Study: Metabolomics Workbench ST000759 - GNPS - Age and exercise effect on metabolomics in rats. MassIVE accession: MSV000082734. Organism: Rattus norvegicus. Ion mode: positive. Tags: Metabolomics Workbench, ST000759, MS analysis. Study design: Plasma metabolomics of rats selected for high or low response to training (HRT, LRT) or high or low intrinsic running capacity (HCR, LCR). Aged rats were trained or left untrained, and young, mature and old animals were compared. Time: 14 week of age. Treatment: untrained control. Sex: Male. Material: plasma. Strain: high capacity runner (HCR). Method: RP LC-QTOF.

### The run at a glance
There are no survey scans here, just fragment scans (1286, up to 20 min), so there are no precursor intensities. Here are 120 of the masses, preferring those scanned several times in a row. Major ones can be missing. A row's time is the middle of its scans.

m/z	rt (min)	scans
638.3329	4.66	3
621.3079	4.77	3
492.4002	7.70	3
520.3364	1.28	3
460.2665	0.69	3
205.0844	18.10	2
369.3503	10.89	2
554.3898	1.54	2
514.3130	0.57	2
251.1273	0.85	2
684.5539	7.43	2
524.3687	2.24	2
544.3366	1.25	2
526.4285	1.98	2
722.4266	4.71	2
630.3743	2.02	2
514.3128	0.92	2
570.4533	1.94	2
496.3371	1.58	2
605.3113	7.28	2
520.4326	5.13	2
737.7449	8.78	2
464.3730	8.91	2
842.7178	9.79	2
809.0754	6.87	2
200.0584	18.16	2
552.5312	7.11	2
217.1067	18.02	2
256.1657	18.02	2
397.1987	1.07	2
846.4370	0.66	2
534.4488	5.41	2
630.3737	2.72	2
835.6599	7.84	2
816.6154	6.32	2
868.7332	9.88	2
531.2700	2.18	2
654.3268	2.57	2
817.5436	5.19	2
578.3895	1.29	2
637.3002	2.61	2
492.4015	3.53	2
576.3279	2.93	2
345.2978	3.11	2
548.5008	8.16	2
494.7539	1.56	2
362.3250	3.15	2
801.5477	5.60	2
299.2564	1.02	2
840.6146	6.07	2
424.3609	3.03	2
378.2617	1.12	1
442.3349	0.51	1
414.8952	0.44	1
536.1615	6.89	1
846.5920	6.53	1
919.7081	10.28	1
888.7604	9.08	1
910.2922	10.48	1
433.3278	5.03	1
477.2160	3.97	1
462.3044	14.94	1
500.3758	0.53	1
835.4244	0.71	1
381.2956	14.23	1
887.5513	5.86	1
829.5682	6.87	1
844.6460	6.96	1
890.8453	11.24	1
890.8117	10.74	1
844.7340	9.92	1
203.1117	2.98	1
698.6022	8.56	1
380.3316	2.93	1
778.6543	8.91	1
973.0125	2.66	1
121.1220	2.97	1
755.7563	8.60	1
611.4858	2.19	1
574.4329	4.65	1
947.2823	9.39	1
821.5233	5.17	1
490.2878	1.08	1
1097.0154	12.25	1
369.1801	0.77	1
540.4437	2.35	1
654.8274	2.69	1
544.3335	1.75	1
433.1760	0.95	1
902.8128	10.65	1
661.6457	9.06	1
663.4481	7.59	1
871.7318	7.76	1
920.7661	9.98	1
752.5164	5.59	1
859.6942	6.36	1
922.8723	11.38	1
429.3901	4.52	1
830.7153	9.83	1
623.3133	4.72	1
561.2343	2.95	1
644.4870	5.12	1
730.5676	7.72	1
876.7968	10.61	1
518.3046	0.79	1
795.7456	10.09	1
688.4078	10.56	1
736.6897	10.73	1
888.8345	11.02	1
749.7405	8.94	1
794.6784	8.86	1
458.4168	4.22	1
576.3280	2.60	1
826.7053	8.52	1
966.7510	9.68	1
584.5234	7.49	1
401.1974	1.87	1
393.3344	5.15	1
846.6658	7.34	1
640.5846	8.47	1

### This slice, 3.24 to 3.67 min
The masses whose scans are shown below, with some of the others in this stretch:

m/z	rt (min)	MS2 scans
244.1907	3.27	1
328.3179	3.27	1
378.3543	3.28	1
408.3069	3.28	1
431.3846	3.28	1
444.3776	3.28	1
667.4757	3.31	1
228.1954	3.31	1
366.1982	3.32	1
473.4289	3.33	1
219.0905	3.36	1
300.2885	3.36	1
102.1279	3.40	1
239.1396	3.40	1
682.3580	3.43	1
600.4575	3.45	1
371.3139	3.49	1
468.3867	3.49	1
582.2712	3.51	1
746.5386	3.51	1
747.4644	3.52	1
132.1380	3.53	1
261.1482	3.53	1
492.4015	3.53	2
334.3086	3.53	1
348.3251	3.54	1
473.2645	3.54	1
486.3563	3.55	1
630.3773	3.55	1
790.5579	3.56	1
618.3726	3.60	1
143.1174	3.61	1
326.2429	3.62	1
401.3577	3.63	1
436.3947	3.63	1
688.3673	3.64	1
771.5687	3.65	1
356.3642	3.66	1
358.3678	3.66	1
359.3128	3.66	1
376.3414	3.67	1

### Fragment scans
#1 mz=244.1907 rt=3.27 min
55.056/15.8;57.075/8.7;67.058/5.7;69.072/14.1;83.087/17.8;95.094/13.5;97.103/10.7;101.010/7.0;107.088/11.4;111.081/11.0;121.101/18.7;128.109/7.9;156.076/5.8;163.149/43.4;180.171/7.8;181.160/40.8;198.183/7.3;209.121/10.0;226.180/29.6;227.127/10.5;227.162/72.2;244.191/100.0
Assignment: The ion is C13H26NO3+. A better scan would help confirm this.

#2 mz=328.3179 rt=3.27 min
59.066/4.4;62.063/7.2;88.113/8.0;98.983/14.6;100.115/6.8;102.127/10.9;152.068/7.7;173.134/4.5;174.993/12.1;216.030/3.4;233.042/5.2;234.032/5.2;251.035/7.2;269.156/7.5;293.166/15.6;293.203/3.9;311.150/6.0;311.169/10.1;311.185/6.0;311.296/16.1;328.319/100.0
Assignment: Tentative composition C20H42NO2+.

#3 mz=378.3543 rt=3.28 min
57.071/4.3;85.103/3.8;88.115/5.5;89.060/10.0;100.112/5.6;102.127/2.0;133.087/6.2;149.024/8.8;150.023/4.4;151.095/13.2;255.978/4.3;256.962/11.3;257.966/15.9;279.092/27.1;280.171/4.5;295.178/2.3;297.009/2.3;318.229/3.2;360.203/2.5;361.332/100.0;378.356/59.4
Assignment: Losses from the precursor: NH3 to 361.332. By mass alone: 100.112 C6H14N+, 89.060 C4H9O2+.

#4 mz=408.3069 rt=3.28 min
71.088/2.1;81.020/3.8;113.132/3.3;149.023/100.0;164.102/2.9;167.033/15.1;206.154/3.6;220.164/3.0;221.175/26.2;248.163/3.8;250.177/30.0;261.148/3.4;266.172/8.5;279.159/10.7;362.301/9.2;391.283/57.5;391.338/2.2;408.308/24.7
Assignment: Likely formula C24H38O4 ([M+NH4]+, ion C24H42NO4+). Estimated probability 0.87. Class: Benzene and substituted derivatives.
Assigned peaks: 149.023: C8H5O3+; 167.033: C8H7O4+; 221.175: C11H25O4+; 279.159: C16H23O4+; 391.283: C24H39O4+ (loss of NH3); 408.308: C24H42NO4+ (precursor)

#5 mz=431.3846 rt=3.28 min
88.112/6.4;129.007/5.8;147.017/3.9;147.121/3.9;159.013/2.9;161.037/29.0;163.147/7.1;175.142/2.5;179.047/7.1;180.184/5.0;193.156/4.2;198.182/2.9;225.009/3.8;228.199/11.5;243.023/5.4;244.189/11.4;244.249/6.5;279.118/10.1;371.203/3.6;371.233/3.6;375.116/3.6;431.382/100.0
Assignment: By mass alone: 88.112 C5H14N+.

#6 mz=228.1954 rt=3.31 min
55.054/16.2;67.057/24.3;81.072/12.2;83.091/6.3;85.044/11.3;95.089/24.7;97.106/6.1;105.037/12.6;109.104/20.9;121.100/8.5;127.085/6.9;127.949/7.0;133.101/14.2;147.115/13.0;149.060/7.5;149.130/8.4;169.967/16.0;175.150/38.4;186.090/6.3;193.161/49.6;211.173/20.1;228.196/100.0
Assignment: Losses from the precursor: H2O + NH3 to 193.161. By mass alone: 55.054 C4H7+.

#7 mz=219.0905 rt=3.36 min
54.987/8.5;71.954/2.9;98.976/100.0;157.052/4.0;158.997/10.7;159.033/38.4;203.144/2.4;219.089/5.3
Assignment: Reads as metal adduct ion. Estimated probability 0.71.

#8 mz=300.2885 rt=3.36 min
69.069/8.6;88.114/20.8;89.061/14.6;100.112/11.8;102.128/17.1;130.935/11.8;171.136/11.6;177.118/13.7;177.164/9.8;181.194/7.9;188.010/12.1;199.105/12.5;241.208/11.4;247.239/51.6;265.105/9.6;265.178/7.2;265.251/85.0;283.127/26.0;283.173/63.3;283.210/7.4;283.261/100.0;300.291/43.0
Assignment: The ion is C18H38NO2+. A better scan would help confirm this.

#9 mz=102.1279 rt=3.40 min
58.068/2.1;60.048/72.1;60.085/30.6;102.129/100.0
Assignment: Tentative composition C6H16N+.

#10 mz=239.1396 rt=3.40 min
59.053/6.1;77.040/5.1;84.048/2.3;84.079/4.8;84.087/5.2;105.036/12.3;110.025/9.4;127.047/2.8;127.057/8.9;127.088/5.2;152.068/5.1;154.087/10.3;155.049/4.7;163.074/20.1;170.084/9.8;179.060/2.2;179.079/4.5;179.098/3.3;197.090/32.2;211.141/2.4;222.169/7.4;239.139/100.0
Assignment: Tentative composition C12H19N2O3+. This spectrum alone may not be enough to confirm it.

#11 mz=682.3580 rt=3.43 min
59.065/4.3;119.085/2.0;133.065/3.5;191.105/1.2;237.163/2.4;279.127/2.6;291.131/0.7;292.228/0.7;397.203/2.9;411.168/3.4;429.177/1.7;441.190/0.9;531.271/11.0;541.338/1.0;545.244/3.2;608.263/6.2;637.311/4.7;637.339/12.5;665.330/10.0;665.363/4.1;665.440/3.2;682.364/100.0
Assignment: Losses from the precursor: CH3NO to 637.339. By mass alone: 119.085 C9H11+.

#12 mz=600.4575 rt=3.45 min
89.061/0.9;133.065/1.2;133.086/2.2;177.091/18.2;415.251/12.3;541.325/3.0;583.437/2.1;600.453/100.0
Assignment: Ranked ion formulas (unconfirmed): C37H62NO5+ 0.48. Losses from the precursor: NH3 to 583.437.

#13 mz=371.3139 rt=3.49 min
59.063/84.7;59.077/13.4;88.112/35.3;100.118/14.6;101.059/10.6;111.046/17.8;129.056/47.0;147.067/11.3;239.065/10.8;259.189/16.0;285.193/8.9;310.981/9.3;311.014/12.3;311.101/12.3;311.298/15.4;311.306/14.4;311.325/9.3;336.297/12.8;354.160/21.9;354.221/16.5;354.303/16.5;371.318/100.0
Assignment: Tentative composition C22H43O4+.

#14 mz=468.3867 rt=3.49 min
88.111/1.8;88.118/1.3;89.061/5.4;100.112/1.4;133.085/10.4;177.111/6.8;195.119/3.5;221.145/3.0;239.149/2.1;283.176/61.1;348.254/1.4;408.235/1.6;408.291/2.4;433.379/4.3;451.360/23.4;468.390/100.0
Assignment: [M+NH4]+ of C24H50O7; a weak lead is Hexaethylene glycol monododecyl ether, CCCCCCCCCCCCOCCOCCOCCOCCOCCOCCO or something close to it. Estimated probability 0.51. Class: Organooxygen compounds.
Assigned peaks: 283.176: C12H27O7+; 451.360: C24H51O7+ (loss of NH3); 468.390: C24H54NO7+ (precursor)
Ranked candidates for C24H50O7 [M+NH4]+: 0.27 Hexaethylene glycol monododecyl ether, CCCCCCCCCCCCOCCOCCOCCOCCOCCOCCO; 0.04 CCCCCCCCCCC(C)OCCOCCOCCOCCOCCOCCO (in silico); 0.03 CCCCCCCC(CCCC)OCCOCCOCCOCCOCCOCCO; 0.66 not listed

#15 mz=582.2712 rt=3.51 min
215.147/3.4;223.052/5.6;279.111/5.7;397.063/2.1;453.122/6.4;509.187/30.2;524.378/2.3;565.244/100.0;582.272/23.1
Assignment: Tentative composition C29H46NO7P2+.

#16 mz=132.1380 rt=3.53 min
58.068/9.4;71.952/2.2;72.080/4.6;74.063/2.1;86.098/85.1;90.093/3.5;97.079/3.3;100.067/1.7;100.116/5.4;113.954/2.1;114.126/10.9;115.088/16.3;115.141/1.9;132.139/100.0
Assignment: Tentative composition C7H18NO+. This spectrum alone may not be enough to confirm it.

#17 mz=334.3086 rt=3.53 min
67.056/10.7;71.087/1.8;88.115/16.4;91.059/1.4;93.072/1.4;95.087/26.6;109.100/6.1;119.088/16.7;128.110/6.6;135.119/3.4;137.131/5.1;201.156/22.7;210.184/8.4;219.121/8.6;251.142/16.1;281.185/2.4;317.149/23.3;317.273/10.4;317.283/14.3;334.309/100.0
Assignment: Tentative composition C22H40NO+.

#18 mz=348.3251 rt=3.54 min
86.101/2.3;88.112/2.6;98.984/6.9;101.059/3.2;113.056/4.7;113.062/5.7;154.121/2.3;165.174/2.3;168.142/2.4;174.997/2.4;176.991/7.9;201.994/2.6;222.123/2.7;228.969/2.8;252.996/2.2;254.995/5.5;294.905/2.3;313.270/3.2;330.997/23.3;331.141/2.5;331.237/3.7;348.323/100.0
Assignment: By mass alone: 88.112 C5H14N+.

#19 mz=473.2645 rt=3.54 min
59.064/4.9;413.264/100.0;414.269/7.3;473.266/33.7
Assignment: Ranked ion formulas (unconfirmed): C23H41N2O6S+ 0.13.

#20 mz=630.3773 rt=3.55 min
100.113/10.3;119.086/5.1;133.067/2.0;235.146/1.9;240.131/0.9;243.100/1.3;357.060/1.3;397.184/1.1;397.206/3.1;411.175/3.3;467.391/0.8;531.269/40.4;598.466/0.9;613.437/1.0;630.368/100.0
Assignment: By mass alone: 119.086 C9H11+, 100.113 C6H14N+.

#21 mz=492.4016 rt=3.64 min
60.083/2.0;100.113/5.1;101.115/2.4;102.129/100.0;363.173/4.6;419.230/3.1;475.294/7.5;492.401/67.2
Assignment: Ranked ion formulas (unconfirmed): C30H54NO4+ 0.55. The first would be C30H53NO4 as [M+H]+. If C30H54NO4+: assigned product ions: 102.129 C6H16N+, 100.113 C6H14N+.

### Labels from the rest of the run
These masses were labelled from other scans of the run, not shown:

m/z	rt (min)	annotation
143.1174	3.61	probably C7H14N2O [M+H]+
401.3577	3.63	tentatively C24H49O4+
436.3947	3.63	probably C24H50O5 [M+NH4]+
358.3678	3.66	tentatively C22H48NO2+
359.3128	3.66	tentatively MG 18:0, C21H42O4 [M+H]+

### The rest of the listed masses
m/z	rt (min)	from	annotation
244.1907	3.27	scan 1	probably C13H26NO3+
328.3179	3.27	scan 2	tentatively C20H42NO2+
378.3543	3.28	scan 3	unknown
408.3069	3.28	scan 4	probably C24H38O4 [M+NH4]+
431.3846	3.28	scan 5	unknown
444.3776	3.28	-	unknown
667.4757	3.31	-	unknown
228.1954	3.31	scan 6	unknown
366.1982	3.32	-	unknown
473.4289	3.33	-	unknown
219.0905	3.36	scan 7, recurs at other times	probably a metal adduct ion (perhaps background, or a peak's tail)
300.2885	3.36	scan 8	probably C18H38NO2+
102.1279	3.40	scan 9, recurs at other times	tentatively C6H16N+ (perhaps background, or a peak's tail)
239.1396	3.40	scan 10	tentatively C12H19N2O3+
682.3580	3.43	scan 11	unknown
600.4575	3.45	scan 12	unknown
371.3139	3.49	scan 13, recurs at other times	tentatively C22H43O4+ (perhaps background, or a peak's tail)
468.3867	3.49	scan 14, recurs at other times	tentatively Hexaethylene glycol monododecyl ether or an isomer, C24H50O7 [M+NH4]+, usually a lab contaminant (perhaps background, or a peak's tail)
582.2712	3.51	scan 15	tentatively C29H46NO7P2+
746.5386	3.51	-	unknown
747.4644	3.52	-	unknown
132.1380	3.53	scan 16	tentatively C7H18NO+
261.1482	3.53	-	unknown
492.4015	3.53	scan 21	unknown
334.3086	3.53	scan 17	tentatively C22H40NO+
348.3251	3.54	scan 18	unknown
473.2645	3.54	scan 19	unknown
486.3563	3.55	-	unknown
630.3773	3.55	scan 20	unknown
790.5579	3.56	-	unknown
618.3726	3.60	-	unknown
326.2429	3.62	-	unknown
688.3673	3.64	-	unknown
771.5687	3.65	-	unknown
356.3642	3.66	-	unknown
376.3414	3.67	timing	probably [M+NH4]+ of the molecule that gives 359.3128 (tentatively MG 18:0)

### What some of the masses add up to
- At 3.66 min, 2 masses probably come from one molecule, tentatively MG 18:0 (C21H42O4): 359.3128 [M+H]+ and 376.3414 [M+NH4]+.